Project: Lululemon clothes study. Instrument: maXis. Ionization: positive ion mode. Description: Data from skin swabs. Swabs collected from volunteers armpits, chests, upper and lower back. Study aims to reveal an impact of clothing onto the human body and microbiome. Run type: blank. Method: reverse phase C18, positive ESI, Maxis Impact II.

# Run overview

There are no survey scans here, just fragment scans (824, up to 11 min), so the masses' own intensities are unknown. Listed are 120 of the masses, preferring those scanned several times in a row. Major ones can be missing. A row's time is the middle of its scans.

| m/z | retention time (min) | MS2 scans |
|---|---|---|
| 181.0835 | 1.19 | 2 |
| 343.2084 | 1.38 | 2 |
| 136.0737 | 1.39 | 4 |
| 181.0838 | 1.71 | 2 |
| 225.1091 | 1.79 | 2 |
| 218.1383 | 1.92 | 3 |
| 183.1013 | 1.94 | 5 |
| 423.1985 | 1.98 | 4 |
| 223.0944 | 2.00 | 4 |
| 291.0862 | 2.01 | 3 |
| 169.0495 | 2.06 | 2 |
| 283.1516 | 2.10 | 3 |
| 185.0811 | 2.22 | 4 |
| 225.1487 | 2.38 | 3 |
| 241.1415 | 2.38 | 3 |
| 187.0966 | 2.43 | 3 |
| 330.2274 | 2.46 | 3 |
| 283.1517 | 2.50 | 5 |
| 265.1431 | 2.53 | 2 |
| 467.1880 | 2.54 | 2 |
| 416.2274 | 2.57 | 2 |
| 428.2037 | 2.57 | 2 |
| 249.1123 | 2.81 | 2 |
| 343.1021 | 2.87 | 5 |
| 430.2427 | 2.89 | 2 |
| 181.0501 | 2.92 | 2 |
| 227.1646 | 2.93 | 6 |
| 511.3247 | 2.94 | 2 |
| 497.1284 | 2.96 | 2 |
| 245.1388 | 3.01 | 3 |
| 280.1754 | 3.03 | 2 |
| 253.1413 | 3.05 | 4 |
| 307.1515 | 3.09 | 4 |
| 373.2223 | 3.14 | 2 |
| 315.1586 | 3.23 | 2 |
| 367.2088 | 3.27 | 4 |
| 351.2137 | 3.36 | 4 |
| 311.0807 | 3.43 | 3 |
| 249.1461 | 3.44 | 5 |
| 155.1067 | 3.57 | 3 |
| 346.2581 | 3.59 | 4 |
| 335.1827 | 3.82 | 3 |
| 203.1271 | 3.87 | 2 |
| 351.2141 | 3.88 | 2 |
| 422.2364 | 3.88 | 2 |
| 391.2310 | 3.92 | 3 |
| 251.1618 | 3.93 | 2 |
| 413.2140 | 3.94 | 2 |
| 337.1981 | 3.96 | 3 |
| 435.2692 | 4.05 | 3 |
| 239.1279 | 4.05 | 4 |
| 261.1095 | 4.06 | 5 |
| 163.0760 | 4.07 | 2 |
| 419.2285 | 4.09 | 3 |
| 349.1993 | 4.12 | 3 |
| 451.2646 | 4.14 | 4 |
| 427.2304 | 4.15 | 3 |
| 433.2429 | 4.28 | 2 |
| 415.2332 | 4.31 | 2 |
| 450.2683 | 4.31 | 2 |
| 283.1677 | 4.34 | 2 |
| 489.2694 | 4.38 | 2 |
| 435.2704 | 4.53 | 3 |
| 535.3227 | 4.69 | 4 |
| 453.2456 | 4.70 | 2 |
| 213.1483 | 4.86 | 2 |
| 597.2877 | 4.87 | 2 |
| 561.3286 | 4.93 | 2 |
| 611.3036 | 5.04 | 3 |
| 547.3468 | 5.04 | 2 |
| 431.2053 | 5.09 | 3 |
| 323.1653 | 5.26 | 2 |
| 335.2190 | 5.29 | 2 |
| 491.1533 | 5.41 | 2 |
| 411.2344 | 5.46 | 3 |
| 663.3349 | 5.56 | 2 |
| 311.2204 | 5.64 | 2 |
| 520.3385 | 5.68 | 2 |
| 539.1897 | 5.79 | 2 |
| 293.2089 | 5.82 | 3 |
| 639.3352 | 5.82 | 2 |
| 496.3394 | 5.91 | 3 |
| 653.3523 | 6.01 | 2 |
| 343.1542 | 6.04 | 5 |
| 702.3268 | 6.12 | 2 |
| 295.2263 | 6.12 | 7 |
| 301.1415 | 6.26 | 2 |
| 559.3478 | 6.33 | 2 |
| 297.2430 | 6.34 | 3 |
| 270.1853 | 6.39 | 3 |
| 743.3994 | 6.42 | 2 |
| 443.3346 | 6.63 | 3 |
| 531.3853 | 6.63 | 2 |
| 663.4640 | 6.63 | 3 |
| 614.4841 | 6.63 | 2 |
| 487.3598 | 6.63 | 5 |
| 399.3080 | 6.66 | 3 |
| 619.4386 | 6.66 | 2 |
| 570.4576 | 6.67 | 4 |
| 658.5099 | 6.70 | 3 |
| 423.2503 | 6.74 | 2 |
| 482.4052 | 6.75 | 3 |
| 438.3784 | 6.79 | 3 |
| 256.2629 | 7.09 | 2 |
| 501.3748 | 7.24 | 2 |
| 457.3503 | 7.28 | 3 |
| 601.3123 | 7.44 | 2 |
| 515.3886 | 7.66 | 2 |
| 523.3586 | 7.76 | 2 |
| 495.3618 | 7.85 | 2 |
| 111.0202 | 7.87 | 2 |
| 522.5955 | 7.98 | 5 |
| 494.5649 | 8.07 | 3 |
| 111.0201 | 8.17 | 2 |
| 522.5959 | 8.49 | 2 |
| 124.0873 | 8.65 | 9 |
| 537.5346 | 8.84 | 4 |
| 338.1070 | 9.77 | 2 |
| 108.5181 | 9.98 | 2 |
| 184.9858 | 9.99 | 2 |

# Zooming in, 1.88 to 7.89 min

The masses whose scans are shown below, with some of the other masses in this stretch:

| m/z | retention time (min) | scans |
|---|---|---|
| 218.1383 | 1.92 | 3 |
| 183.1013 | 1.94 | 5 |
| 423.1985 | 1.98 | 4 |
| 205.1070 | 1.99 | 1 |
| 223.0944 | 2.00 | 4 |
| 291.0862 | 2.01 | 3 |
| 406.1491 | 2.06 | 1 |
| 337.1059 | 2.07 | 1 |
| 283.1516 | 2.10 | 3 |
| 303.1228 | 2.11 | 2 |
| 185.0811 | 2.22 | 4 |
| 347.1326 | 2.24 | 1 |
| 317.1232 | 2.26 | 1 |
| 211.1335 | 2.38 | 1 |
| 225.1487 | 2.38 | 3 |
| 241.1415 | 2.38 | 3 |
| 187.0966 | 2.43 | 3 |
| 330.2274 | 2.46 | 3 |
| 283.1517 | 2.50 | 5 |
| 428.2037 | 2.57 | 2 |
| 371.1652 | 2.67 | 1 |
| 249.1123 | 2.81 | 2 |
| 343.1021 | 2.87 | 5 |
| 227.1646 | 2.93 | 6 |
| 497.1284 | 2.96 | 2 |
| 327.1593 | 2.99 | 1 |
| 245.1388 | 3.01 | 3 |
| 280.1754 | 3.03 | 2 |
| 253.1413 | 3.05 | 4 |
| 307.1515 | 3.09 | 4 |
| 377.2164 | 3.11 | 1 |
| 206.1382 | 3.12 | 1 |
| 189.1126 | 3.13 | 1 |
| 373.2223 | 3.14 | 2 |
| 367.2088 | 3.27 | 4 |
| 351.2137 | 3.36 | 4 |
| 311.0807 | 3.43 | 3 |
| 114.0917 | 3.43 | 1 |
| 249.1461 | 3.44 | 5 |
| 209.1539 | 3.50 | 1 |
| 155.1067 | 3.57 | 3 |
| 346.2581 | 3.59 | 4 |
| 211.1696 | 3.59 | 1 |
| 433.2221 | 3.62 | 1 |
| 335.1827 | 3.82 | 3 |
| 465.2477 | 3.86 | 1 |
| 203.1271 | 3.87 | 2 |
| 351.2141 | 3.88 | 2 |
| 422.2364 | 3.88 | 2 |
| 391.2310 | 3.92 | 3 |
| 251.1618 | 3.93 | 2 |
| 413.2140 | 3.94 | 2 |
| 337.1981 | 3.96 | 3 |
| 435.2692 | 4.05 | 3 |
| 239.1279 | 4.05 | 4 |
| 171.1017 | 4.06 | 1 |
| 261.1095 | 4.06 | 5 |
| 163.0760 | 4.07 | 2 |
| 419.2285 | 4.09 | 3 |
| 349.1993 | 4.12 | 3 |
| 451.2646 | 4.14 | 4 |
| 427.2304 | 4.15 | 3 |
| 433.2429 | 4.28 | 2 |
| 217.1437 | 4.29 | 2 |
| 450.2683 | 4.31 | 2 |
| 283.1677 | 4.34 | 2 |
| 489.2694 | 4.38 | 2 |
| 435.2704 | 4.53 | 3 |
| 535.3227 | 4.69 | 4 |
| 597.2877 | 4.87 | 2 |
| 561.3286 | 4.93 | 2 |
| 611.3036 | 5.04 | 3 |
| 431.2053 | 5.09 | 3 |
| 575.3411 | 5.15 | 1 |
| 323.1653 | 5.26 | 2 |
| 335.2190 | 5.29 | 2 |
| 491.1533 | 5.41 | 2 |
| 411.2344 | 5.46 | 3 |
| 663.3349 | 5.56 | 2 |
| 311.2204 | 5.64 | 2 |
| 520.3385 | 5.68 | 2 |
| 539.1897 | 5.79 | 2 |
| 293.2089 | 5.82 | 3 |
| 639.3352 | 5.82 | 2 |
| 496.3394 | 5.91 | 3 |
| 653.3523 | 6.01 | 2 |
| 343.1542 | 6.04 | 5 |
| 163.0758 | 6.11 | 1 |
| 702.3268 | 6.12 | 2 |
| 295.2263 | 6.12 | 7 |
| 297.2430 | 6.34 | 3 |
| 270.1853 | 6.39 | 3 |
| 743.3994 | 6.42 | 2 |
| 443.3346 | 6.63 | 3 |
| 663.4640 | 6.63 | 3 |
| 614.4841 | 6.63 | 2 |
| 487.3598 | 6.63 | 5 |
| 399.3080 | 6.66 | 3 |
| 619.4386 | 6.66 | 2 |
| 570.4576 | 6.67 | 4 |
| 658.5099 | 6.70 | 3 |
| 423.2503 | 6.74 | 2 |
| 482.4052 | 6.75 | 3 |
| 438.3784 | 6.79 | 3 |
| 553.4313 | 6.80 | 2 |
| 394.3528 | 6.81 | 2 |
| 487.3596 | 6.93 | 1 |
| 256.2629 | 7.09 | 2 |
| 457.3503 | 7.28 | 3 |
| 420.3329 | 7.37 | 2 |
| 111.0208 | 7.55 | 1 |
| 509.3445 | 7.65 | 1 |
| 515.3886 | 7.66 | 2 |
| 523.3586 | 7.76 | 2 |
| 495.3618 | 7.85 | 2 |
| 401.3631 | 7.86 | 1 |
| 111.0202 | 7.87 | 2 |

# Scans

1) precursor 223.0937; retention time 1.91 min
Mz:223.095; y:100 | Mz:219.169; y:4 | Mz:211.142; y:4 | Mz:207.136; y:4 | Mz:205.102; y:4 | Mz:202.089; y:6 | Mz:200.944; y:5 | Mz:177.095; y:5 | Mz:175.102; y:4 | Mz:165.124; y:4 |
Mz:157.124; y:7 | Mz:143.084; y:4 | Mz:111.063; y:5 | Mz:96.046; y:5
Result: Tentative composition C10H16NaO4+. This scan alone may not settle the call.

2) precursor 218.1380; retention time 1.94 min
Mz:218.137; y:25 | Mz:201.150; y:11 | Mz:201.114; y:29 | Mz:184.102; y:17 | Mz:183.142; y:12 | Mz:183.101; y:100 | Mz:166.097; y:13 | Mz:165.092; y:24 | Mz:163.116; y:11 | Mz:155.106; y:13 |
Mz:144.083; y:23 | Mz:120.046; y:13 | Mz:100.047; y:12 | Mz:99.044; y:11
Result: Likely formula C10H16O4 ([M+NH4]+, ion C10H20NO4+). This scan alone may not settle the call.
Chance of each structure for C10H16O4 [M+NH4]+: 0.29 6,9-dioxo-decanoic acid, CC(=O)CCC(=O)CCCCC(=O)O; 0.04 2-[1-(carboxymethyl)cyclohexyl]acetic acid, O=C(O)CC1(CC(=O)O)CCCCC1; 0.67 not listed
Assigned peaks: 99.044: C5H7O2+; 155.106: C9H15O2+ loss of CH5NO2; 165.092: C10H13O2+ loss of 2 H2O + NH3; 183.101: C10H15O3+ loss of H2O + NH3; 201.114: C10H17O4+ loss of NH3; 218.137: precursor

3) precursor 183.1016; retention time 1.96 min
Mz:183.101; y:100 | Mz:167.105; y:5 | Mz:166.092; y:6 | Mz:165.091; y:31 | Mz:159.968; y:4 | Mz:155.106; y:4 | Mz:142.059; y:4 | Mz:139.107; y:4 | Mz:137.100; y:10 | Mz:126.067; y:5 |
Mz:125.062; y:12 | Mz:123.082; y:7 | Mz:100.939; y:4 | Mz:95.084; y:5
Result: Ion formula C10H15O3+; adduct and structure open. This scan alone may not settle the call.
Assigned peaks: 95.084: C7H11+ loss of C3H4O3; 123.082: C8H11O+ loss of C2H4O2; 155.106: C9H15O2+ loss of CO; 165.091: C10H13O2+ loss of H2O; 183.101: precursor

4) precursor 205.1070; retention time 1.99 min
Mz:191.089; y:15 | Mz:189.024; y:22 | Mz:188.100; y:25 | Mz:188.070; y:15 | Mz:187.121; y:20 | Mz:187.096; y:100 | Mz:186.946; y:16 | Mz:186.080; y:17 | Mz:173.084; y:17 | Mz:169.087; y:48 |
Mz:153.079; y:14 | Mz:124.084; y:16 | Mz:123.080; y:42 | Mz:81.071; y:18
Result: Tentative composition C9H17O5+. Some main peaks are unassigned, so the spectrum may be mixed.

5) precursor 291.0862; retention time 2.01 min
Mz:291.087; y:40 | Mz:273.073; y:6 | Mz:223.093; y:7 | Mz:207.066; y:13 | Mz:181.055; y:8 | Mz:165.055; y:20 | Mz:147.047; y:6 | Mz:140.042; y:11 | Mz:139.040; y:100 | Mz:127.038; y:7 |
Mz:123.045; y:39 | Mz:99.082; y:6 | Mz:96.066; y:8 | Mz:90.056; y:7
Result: [M+H]+ of C15H14O6. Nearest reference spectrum epicatechin, Oc1cc(O)c2c(c1)OC(c1ccc(O)c(O)c1)C(O)C2; the fit is partial, so an isomer is as likely. Alternative with the same formula: 3`,4,4`,5,7-Pentahydroxyflavan (Oc1cc(O)c2c(c1)OC(c1ccc(O)c(O)c1)CC2O).
Assigned peaks: 123.045: C7H7O2+; 127.038: C6H7O3+; 139.040: C7H7O3+; 165.055: C9H9O3+; 207.066: C11H11O4+ loss of C4H4O2; 273.073: C15H13O5+ loss of H2O; 291.087: precursor

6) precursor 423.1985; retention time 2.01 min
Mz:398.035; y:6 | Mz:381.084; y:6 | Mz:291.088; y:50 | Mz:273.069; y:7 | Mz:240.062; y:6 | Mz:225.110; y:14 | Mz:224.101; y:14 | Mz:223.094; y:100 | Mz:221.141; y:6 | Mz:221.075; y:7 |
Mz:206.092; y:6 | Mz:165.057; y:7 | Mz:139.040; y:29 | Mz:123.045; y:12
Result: Elutes with scan 2, and the two masses fit one molecule, C10H16O4, as [M+NH4]+ there and [2M+Na]+ here. The ion is then C20H32NaO8+.
Assigned peaks: 123.045: C7H7O2+; 139.040: C7H7O3+; 221.141: C10H21O5+

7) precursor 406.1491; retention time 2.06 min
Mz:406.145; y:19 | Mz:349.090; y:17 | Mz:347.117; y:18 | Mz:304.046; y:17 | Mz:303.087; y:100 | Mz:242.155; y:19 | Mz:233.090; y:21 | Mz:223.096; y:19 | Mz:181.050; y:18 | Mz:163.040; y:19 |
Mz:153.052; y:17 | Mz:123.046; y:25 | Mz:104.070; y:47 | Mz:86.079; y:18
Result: Fragments with one fitting formula: 104.070 C4H10NO2+. Formula: undetermined. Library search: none.

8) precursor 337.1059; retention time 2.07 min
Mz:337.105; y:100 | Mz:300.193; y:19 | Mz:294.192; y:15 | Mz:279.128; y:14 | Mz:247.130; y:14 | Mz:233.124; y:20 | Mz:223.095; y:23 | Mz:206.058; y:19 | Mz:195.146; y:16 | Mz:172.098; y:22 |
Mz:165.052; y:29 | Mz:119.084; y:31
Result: Tentative composition C18H18NaO5+. Another ion of the same compound would help confirm this.

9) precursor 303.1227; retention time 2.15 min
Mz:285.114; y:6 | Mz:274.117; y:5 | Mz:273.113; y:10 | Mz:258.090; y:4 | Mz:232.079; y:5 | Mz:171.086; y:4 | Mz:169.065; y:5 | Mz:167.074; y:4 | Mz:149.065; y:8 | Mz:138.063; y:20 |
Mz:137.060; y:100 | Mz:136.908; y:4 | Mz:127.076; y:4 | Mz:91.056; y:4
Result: Likely formula C17H18O5 ([M+H]+, ion C17H19O5+).
Assigned peaks: 91.056: C7H7+; 127.076: C7H11O2+; 137.060: C8H9O2+; 169.065: C12H9O+; 273.113: C16H17O4+ loss of CH2O; 285.114: C17H17O4+ loss of H2O

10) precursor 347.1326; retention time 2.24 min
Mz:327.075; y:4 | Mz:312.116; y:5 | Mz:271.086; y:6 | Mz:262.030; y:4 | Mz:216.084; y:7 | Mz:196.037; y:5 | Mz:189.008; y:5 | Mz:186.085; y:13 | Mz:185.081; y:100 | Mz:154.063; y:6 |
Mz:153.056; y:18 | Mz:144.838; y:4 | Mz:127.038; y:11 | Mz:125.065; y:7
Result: Likely formula C15H22O9 ([M+H]+, ion C15H23O9+). Class: Organooxygen compounds.
Assigned peaks: 127.038: C6H7O3+; 153.056: C8H9O3+; 185.081: C9H13O4+

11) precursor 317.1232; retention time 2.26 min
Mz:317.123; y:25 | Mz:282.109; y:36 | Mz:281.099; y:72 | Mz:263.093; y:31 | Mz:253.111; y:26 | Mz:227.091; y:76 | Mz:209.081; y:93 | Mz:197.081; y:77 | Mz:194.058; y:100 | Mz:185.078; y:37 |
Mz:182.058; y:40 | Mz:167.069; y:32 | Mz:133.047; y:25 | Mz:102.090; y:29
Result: Likely formula C14H20O8 ([M+H]+, ion C14H21O8+).
Assigned peaks: 167.069: C9H11O3+; 197.081: C10H13O4+; 209.081: C11H13O4+; 227.091: C11H15O5+ loss of C3H6O3; 263.093: C14H15O5+ loss of 3 H2O; 281.099: C14H17O6+ loss of 2 H2O; 317.123: precursor

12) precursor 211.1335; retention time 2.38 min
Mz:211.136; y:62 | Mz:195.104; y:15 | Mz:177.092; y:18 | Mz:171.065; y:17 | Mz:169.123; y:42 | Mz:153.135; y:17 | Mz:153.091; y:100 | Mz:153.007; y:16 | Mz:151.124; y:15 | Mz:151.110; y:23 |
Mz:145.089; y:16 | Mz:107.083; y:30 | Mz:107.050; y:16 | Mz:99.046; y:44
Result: Ion formula C12H19O3+; adduct and structure open.
Chance of each structure for C12H18O3 [M+H]+: 0.14 3-[(E)-oct-1-enyl]oxolane-2,5-dione, CCCCCCC=CC1CC(=O)OC1=O; 0.05 C=CCC1C=CC2OC(C)(C)OCC2O1; 0.04 5,5-dimethyl-2-(3-oxobutyl)cyclohexane-1,3-dione, CC(=O)CCC1C(=O)CC(C)(C)CC1=O; 0.77 not listed
Assigned peaks: 99.046: C5H7O2+; 107.050: C7H7O+; 151.110: C10H15O+ loss of C2H4O2; 153.091: C9H13O2+ loss of C3H6O; 169.123: C10H17O2+ loss of C2H2O; 177.092: C11H13O2+; 195.104: C11H15O3+ loss of CH4

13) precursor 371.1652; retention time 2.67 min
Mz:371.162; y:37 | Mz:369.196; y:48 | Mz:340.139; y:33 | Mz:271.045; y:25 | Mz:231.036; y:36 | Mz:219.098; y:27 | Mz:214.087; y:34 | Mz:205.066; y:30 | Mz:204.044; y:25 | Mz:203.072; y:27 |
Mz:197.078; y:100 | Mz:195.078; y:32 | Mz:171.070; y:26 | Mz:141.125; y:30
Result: Tentative composition C16H28NaO8+. Another ion of the same compound would help confirm this.

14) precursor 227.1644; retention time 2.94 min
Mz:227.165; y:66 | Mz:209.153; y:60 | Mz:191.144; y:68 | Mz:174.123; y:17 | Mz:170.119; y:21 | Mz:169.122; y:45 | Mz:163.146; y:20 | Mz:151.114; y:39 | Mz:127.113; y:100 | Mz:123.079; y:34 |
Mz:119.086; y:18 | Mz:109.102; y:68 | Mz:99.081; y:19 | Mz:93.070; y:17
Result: Ion formula C13H23O3+; adduct and structure open.
Assigned peaks: 93.070: C7H9+; 99.081: C6H11O+; 109.102: C8H13+; 119.086: C9H11+; 123.079: C8H11O+; 127.113: C8H15O+; 163.146: C12H19+ loss of CH2O2 + H2O; 169.122: C10H17O2+ loss of C3H6O; 191.144: C13H19O+ loss of 2 H2O; 209.153: C13H21O2+ loss of H2O; 227.165: precursor

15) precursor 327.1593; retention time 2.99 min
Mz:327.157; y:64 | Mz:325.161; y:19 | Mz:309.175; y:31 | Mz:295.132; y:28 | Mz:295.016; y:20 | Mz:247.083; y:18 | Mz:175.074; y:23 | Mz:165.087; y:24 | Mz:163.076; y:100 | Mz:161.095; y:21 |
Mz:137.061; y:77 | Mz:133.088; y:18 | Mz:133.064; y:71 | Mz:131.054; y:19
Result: Ion formula C20H23O4+; adduct and structure open. Possibly formed in the source.
Assigned peaks: 133.064: C9H9O+; 137.061: C8H9O2+; 161.095: C11H13O+; 163.076: C10H11O2+; 175.074: C11H11O2+; 295.132: C19H19O3+ loss of CH4O; 327.157: precursor

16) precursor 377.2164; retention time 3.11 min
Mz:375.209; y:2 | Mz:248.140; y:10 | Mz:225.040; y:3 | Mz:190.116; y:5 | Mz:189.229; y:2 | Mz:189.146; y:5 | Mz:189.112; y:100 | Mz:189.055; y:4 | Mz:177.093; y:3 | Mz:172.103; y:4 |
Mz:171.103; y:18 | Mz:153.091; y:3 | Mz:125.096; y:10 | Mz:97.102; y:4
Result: Ion formula C18H33O8+; adduct and structure open. Class: Fatty Acyls.
Assigned peaks: 97.102: C7H13+; 125.096: C8H13O+; 171.103: C9H15O3+; 189.112: C9H17O4+

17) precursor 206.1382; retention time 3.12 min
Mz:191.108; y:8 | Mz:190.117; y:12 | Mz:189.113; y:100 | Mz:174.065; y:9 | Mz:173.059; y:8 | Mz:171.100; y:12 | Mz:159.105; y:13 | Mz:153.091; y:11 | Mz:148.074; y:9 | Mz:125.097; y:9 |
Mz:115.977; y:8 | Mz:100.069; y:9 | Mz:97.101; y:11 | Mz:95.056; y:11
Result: [M+NH4]+ of C9H16O4; best candidate, uncertain: Azelaic acid, O=C(O)CCCCCCCC(=O)O. This scan alone may not settle the call.
Chance of each structure for C9H16O4 [M+NH4]+: 0.70 Azelaic acid, O=C(O)CCCCCCCC(=O)O; 0.03 Nonate, CCCCCC(CC(=O)O)C(=O)O; 0.27 not listed
Assigned peaks: 97.101: C7H13+; 125.097: C8H13O+; 153.091: C9H13O2+ loss of 2 H2O + NH3; 171.100: C9H15O3+ loss of H2O + NH3; 189.113: C9H17O4+ loss of NH3

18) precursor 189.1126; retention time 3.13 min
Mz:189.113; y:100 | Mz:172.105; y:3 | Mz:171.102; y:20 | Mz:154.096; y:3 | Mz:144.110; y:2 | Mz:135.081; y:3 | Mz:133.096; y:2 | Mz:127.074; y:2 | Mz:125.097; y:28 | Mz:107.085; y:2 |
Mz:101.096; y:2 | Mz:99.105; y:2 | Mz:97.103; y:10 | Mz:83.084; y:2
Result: Comes out with scan 17, and the two masses fit one molecule, C9H16O4, as [M+NH4]+ there and [M+H]+ here. The ion is then C9H17O4+.
Assigned peaks: 83.084: C6H11+; 97.103: C7H13+ loss of C2H4O4; 101.096: C6H13O+ loss of C3H4O3; 107.085: C8H11+; 125.097: C8H13O+ loss of CH2O2 + H2O; 127.074: C7H11O2+ loss of C2H6O2; 135.081: C9H11O+ loss of 3 H2O; 171.102: C9H15O3+ loss of H2O; 189.113: precursor

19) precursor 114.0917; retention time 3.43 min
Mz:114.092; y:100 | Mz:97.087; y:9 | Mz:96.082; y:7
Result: Likely formula C6H11NO ([M+H]+, ion C6H12NO+).
Assigned peaks: 96.082: C6H10N+ loss of H2O; 114.092: precursor

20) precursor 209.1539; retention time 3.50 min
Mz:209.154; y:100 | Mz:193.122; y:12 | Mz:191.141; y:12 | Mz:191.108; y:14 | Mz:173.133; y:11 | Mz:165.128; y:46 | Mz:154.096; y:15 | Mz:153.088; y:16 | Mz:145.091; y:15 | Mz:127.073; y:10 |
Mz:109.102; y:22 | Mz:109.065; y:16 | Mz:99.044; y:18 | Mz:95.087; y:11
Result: Ion formula C13H21O2+; adduct and structure open.
Assigned peaks: 95.087: C7H11+; 99.044: C5H7O2+; 109.065: C7H9O+; 109.102: C8H13+; 165.128: C11H17O+ loss of C2H4O; 173.133: C13H17+ loss of 2 H2O; 191.141: C13H19O+ loss of H2O; 193.122: C12H17O2+ loss of CH4; 209.154: precursor

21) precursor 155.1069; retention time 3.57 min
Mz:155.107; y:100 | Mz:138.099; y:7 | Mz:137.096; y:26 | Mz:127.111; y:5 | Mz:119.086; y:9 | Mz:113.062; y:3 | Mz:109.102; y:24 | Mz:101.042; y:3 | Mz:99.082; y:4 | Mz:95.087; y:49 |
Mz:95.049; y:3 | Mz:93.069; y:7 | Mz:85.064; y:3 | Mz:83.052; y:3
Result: Ion formula C9H15O2+; adduct and structure open.
Assigned peaks: 85.064: C5H9O+ loss of C4H6O; 93.069: C7H9+ loss of C2H6O2; 95.049: C6H7O+ loss of C3H8O; 95.087: C7H11+ loss of C2H4O2; 99.082: C6H11O+ loss of C3H4O; 109.102: C8H13+ loss of CH2O2; 119.086: C9H11+ loss of 2 H2O; 127.111: C8H15O+ loss of CO; 137.096: C9H13O+ loss of H2O; 155.107: precursor

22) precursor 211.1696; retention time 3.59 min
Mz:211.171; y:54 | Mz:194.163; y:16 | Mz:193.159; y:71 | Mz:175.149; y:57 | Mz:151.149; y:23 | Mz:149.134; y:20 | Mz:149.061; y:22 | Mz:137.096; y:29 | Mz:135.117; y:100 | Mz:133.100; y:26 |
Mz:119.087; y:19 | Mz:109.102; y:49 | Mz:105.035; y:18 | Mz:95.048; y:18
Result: Ion formula C13H23O2+; adduct and structure open.
Assigned peaks: 95.048: C6H7O+; 109.102: C8H13+; 133.100: C10H13+; 135.117: C10H15+ loss of C3H8O2; 137.096: C9H13O+ loss of C4H10O; 149.134: C11H17+ loss of C2H6O2; 151.149: C11H19+ loss of C2H4O2; 175.149: C13H19+ loss of 2 H2O; 193.159: C13H21O+ loss of H2O; 211.171: precursor

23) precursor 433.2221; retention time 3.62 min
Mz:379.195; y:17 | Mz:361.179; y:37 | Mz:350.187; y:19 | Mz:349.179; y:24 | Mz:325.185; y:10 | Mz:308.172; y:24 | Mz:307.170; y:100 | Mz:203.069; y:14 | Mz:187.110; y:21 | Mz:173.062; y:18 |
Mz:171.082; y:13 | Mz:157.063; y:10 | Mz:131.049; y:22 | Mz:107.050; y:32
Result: Likely formula C24H32O7 ([M+H]+, ion C24H33O7+).
Assigned peaks: 107.050: C7H7O+; 131.049: C9H7O+; 171.082: C12H11O+; 187.110: C13H15O+; 203.069: C12H11O3+; 307.170: C21H23O2+; 349.179: C23H25O3+; 361.179: C24H25O3+; 379.195: C24H27O4+ loss of 3 H2O

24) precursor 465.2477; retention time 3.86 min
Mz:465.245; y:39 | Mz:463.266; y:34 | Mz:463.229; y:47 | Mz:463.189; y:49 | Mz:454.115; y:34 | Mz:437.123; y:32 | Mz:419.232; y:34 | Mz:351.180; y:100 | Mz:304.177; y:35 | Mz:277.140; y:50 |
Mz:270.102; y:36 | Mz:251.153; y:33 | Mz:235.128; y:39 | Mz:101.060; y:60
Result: Formula: undetermined. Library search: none.

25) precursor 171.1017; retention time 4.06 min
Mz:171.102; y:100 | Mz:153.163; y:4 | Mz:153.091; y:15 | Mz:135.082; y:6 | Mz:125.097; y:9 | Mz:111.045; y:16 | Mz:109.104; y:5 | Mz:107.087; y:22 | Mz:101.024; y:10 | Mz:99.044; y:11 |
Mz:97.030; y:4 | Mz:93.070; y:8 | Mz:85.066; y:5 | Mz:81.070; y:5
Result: Ion formula C9H15O3+; adduct and structure open.
Assigned peaks: 81.070: C6H9+ loss of C3H6O3; 85.066: C5H9O+ loss of C4H6O2; 93.070: C7H9+ loss of C2H6O3; 97.030: C5H5O2+ loss of C4H10O; 99.044: C5H7O2+ loss of C4H8O; 101.024: C4H5O3+ loss of C5H10; 107.087: C8H11+ loss of CH2O2 + H2O; 111.045: C6H7O2+ loss of C3H8O; 125.097: C8H13O+ loss of CH2O2; 135.082: C9H11O+ loss of 2 H2O; 153.091: C9H13O2+ loss of H2O; 171.102: precursor

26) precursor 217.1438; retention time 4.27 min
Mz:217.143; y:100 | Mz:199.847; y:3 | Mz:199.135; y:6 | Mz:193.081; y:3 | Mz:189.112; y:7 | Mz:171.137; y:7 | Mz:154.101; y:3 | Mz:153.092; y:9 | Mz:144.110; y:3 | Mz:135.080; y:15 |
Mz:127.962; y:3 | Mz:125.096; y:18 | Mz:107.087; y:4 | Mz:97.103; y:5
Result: Ion formula C11H21O4+; adduct and structure open.
Assigned peaks: 97.103: C7H13+; 107.087: C8H11+; 125.096: C8H13O+ loss of C3H8O3; 135.080: C9H11O+; 153.092: C9H13O2+; 171.137: C10H19O2+ loss of CH2O2; 189.112: C9H17O4+ loss of C2H4; 199.135: C11H19O3+ loss of H2O; 217.143: precursor

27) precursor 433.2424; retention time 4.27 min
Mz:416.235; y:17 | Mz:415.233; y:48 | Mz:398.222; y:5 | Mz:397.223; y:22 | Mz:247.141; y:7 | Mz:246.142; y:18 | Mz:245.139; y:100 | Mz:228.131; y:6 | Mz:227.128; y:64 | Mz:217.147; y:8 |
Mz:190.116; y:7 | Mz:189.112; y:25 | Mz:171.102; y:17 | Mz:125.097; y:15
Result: Tentative composition C21H37O9+.
Assigned peaks: 125.097: C8H13O+; 171.102: C9H15O3+; 189.112: C9H17O4+; 227.128: C12H19O4+; 245.139: C12H21O5+; 397.223: C21H33O7+ loss of 2 H2O; 415.233: C21H35O8+ loss of H2O

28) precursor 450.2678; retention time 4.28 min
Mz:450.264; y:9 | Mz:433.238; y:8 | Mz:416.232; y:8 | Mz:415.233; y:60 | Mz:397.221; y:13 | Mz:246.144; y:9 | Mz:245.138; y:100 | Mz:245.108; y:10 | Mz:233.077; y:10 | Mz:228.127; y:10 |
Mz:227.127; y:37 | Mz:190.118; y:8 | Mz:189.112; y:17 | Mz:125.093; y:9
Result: Tentative composition C21H40NO9+.
Assigned peaks: 189.112: C9H17O4+; 227.127: C12H19O4+; 245.138: C12H21O5+; 397.221: C21H33O7+ loss of 2 H2O + NH3; 415.233: C21H35O8+ loss of H2O + NH3; 416.232: C20H34NO8+; 433.238: C21H37O9+ loss of NH3

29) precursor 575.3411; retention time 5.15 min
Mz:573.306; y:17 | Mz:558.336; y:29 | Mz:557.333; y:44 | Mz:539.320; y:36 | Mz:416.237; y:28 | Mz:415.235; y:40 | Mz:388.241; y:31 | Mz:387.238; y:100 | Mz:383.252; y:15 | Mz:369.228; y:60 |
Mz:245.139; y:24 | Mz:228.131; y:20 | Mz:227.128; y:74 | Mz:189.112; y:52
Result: Likely formula C29H50O11 ([M+H]+, ion C29H51O11+).
Assigned peaks: 189.112: C9H17O4+; 227.128: C12H19O4+; 245.139: C12H21O5+; 369.228: C20H33O6+; 387.238: C20H35O7+; 415.235: C21H35O8+; 539.320: C29H47O9+ loss of 2 H2O; 557.333: C29H49O10+ loss of H2O

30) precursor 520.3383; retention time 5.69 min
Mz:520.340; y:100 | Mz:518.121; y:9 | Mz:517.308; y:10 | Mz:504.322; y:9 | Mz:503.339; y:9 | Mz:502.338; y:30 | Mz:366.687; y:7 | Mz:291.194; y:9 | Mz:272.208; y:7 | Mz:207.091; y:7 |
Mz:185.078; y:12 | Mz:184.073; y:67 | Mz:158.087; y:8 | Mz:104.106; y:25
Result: Lipid: LPC 18:2 (C26H50NO7P, [M+H]+). Double-bond position and branching are not determined.
Assigned peaks: 104.106: C5H14NO+; 184.073: C5H15NO4P+; 520.340: precursor

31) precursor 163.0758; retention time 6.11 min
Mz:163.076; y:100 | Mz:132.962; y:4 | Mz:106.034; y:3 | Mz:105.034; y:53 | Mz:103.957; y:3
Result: Ion formula C10H11O2+; adduct and structure open. Possibly formed in the source.
Assigned peaks: 105.034: C7H5O+ loss of C3H6O; 163.076: precursor

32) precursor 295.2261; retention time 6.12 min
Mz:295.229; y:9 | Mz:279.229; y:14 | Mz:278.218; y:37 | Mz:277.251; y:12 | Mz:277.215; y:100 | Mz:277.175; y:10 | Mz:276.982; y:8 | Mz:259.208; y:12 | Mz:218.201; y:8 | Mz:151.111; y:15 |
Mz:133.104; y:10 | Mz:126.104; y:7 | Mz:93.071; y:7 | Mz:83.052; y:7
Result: Ion formula C18H31O3+; adduct and structure open.
Assigned peaks: 93.071: C7H9+; 151.111: C10H15O+; 259.208: C18H27O+ loss of 2 H2O; 277.215: C18H29O2+ loss of H2O; 295.229: precursor

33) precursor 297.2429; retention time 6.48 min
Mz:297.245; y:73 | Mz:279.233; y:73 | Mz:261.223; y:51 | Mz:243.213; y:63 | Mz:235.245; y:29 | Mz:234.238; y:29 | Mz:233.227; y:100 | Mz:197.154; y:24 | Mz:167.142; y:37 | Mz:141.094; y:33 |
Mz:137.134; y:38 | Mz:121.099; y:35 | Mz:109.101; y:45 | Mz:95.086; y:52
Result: Ion formula C18H33O3+; adduct and structure open.
Assigned peaks: 95.086: C7H11+; 109.101: C8H13+; 137.134: C10H17+; 167.142: C11H19O+; 197.154: C12H21O2+; 233.227: C17H29+ loss of CH2O2 + H2O; 235.245: C17H31+ loss of CH2O3; 243.213: C18H27+ loss of 3 H2O; 261.223: C18H29O+ loss of 2 H2O; 279.233: C18H31O2+ loss of H2O; 297.245: precursor

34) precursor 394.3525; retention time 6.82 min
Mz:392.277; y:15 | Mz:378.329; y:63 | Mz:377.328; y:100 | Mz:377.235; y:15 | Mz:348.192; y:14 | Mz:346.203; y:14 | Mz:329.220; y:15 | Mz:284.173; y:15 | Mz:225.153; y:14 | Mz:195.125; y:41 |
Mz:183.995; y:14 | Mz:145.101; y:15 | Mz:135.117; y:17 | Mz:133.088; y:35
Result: Ion formula C21H48NO5+; adduct and structure open. This scan alone may not settle the call.

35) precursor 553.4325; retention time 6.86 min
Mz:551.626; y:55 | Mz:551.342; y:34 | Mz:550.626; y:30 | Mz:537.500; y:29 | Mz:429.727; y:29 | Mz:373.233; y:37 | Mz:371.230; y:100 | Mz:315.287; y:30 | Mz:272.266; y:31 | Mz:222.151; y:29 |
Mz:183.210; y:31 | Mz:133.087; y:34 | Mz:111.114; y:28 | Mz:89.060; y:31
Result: Ion formula C29H61O9+; adduct and structure open. This scan alone may not settle the call. Some main peaks are unassigned, so the spectrum may be mixed.

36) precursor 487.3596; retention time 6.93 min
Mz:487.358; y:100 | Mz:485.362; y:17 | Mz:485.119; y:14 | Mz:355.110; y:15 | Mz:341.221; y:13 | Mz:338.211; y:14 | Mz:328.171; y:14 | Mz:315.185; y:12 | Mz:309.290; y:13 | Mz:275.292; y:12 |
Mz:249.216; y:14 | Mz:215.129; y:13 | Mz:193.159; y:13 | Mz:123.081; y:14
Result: Tentative composition C25H52NaO7+. Another ion of the same compound would help confirm this. Some main peaks are unassigned, so the spectrum may be mixed.

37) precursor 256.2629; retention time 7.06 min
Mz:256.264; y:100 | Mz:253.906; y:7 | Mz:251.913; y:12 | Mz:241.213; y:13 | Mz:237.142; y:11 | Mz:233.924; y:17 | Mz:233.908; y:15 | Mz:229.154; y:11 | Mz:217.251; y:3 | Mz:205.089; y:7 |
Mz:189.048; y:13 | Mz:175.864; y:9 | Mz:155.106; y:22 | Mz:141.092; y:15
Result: Ion formula C16H34NO+; adduct and structure open. This scan alone may not settle the call. Some main peaks are unassigned, so the spectrum may be mixed.

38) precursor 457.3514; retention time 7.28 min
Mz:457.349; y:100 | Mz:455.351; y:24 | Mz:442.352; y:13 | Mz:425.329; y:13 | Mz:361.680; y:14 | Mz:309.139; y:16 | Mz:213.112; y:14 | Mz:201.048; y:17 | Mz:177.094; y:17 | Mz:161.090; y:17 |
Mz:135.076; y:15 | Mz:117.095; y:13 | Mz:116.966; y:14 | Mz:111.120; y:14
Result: Tentative composition C24H50NaO6+. Another ion of the same compound would help confirm this. Some main peaks are unassigned, so the spectrum may be mixed.

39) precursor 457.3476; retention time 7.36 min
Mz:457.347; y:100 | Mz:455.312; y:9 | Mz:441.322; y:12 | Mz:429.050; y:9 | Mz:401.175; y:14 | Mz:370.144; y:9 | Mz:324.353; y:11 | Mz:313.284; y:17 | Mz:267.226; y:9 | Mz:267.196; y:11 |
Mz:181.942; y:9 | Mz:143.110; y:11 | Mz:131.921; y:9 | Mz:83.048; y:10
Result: Ion formula C24H50NaO6+; adduct and structure open. Another ion of the same compound would help confirm this.

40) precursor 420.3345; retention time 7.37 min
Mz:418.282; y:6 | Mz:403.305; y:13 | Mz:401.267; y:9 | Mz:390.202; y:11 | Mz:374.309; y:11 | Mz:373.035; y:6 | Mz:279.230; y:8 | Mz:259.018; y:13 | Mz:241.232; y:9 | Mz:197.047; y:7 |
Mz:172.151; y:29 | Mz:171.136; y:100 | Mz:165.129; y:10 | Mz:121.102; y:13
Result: [M+NH4]+ of C22H42O6; best candidate, uncertain: Triethylene glycol bis(2-ethylhexanoate), CCCCC(CC)C(=O)OCCOCCOCCOC(=O)C(CC)CCCC.
Chance of each structure for C22H42O6 [M+NH4]+: 0.56 Triethylene glycol bis(2-ethylhexanoate), CCCCC(CC)C(=O)OCCOCCOCCOC(=O)C(CC)CCCC; 0.44 not listed
Assigned peaks: 121.102: C9H13+; 165.129: C11H17O+; 171.136: C10H19O2+; 403.305: C22H43O6+ loss of NH3

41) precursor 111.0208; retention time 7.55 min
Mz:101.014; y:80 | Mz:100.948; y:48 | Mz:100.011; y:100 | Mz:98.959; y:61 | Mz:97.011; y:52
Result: Tentative composition C2H8O3P+. Some main peaks are unassigned, so the spectrum may be mixed.

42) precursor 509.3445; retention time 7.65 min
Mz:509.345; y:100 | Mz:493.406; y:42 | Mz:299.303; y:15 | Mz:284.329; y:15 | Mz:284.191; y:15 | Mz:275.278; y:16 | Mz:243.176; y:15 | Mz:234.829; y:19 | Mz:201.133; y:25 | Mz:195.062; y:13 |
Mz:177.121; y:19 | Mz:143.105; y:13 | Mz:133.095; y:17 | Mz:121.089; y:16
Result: Formula: undetermined. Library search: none.

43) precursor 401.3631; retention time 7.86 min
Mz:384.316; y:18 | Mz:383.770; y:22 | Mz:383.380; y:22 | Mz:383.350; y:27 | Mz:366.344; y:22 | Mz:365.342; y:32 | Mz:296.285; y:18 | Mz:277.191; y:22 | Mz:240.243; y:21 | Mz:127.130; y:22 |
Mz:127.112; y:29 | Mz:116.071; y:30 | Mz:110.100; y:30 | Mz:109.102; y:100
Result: Tentative composition C24H49O4+.

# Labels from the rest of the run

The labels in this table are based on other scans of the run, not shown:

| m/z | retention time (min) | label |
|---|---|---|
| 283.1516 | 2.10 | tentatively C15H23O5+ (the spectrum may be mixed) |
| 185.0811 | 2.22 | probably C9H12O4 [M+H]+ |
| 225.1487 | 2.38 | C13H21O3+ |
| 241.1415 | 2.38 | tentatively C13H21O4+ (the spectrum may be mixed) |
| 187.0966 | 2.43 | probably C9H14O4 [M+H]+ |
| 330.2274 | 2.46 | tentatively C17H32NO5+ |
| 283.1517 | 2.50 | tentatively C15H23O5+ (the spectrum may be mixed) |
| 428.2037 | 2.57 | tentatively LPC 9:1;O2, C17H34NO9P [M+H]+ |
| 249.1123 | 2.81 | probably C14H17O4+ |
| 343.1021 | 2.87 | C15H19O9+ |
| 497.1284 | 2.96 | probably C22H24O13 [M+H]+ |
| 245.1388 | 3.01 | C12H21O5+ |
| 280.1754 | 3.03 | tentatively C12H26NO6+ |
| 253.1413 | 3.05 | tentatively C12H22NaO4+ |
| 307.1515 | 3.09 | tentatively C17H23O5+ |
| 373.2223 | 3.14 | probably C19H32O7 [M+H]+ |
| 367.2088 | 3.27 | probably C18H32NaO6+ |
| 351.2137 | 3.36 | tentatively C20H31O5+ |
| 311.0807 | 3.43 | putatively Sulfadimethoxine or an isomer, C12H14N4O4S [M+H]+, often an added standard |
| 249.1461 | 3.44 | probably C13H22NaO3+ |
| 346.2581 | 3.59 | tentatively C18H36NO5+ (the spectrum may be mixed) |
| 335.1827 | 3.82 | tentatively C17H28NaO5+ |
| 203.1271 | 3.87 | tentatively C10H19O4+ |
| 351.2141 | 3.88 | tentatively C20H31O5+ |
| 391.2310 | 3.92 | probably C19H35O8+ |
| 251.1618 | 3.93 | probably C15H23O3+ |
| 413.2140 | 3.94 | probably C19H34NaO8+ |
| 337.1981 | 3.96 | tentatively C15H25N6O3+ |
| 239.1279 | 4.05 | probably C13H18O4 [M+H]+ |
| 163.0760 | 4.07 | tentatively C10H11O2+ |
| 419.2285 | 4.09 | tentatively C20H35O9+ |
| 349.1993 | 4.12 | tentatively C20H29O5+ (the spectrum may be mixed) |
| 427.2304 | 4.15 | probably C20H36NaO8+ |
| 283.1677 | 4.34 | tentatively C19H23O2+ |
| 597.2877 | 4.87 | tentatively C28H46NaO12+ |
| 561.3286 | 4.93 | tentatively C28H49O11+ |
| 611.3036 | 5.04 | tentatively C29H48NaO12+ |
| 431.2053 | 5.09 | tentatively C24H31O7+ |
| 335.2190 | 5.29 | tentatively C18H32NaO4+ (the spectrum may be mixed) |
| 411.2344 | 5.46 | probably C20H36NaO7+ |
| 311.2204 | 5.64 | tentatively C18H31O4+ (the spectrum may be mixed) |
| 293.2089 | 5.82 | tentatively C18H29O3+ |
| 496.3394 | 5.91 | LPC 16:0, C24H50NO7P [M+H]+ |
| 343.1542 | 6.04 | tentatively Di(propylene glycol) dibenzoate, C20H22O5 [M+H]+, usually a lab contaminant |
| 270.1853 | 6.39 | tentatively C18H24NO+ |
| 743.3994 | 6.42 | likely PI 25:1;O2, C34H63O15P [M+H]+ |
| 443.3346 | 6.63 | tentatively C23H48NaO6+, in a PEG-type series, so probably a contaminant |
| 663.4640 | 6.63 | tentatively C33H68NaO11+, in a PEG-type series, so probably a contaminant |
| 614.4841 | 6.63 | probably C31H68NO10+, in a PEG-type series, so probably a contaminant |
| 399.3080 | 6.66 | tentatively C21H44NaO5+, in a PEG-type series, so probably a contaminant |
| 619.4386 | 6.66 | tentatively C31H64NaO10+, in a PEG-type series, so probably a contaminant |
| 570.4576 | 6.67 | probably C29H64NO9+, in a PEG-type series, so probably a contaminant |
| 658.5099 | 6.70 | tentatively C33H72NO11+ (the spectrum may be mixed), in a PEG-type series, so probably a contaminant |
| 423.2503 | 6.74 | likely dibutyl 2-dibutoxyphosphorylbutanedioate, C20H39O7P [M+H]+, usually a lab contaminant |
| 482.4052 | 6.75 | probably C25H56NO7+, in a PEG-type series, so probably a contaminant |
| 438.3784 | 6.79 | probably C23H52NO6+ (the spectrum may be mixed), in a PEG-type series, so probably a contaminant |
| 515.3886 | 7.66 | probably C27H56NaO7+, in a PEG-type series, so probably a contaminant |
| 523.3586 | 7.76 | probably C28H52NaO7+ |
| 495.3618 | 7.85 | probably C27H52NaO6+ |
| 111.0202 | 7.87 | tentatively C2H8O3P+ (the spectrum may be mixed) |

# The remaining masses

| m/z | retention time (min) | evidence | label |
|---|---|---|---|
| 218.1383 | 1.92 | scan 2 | probably C10H16O4 [M+NH4]+ |
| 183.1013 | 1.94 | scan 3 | probably C10H15O3+ |
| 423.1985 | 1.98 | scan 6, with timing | probably [2M+Na]+ of the molecule that gives 218.1383 (C10H16O4) |
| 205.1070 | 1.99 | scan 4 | tentatively C9H17O5+ (the spectrum may be mixed) |
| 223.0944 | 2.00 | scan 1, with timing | probably [M+Na]+ of the molecule that gives 218.1383 (C10H16O4) |
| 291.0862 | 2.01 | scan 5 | tentatively epicatechin or an isomer, C15H14O6 [M+H]+ |
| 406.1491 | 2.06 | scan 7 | no label |
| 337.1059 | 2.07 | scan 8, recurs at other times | tentatively C18H18NaO5+ (perhaps background, or a peak's tail) |
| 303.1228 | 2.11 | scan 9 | probably C17H18O5 [M+H]+ |
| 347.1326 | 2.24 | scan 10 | probably C15H22O9 [M+H]+ |
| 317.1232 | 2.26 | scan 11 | probably C14H20O8 [M+H]+ |
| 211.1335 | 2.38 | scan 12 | C12H19O3+ |
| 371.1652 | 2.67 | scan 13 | tentatively C16H28NaO8+ |
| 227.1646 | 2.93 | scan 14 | C13H23O3+ |
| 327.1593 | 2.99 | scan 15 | C20H23O4+ |
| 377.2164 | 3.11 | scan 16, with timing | probably [2M+H]+ of the molecule that gives 206.1382 (tentatively Azelaic acid) |
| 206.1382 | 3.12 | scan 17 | tentatively Azelaic acid, C9H16O4 [M+NH4]+ |
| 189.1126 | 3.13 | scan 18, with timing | probably [M+H]+ of the molecule that gives 206.1382 (tentatively Azelaic acid) |
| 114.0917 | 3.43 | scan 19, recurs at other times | probably C6H11NO [M+H]+ (perhaps background, or a peak's tail) |
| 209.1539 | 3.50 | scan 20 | C13H21O2+ |
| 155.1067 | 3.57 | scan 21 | C9H15O2+ |
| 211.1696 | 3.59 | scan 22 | C13H23O2+ |
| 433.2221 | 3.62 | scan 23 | probably C24H32O7 [M+H]+ |
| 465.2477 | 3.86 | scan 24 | no label |
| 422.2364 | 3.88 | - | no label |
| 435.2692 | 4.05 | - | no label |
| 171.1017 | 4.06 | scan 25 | C9H15O3+ |
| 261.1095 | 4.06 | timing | probably [M+Na]+ of the molecule that gives 239.1279 (C13H18O4) |
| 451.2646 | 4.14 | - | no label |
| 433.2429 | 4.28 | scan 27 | tentatively C21H37O9+ |
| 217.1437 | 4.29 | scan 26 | C11H21O4+ |
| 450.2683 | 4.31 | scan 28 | tentatively C21H40NO9+ |
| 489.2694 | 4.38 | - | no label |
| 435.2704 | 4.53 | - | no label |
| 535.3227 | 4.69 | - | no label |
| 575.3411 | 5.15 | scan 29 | probably C29H50O11 [M+H]+ |
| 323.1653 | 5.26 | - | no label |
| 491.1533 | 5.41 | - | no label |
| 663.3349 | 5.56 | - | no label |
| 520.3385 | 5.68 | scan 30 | LPC 18:2, C26H50NO7P [M+H]+ |
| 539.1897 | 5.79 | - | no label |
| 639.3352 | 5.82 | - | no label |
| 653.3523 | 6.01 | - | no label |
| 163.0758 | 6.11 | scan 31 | C10H11O2+ |
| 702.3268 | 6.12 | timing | probably [2M+NH4]+ of the molecule that gives 343.1542 (tentatively Di(propylene glycol) dibenzoate), usually a lab contaminant |
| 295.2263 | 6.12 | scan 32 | C18H31O3+ |
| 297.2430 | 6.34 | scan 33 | C18H33O3+ |
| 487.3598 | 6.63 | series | probably an ethoxylated polymer, in a series 44.026 Da apart in neutral mass |
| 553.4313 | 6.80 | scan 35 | probably C29H61O9+ (the spectrum may be mixed) |
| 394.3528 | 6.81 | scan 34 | probably C21H48NO5+, in a PEG-type series, so probably a contaminant |
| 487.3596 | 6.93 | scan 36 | tentatively C25H52NaO7+ (the spectrum may be mixed), in a PEG-type series, so probably a contaminant |
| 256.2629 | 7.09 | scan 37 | probably C16H34NO+ (the spectrum may be mixed) |
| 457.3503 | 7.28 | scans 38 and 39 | tentatively C24H50NaO6+ (the spectrum may be mixed) |
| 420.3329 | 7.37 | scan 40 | tentatively Triethylene glycol bis(2-ethylhexanoate), C22H42O6 [M+NH4]+, usually a lab contaminant |
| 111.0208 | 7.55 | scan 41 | tentatively C2H8O3P+ (the spectrum may be mixed) |
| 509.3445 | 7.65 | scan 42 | no label |
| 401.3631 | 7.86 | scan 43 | tentatively C24H49O4+ |

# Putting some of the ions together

- At 1.92 min, 3 masses probably come from one molecule, C10H16O4: 218.1383 [M+NH4]+, 223.0944 [M+Na]+ and 423.1985 [2M+Na]+.
- At 3.12 min, 3 masses probably come from one molecule, tentatively Azelaic acid (C9H16O4): 206.1382 [M+NH4]+, 189.1126 [M+H]+ and 377.2164 [2M+H]+.
- At 4.05 min, 2 masses probably come from one molecule, C13H18O4: 239.1279 [M+H]+ and 261.1095 [M+Na]+.
- At 6.04 min, 2 masses probably come from one molecule, tentatively Di(propylene glycol) dibenzoate (C20H22O5), usually a lab contaminant: 343.1542 [M+H]+ and 702.3268 [2M+NH4]+.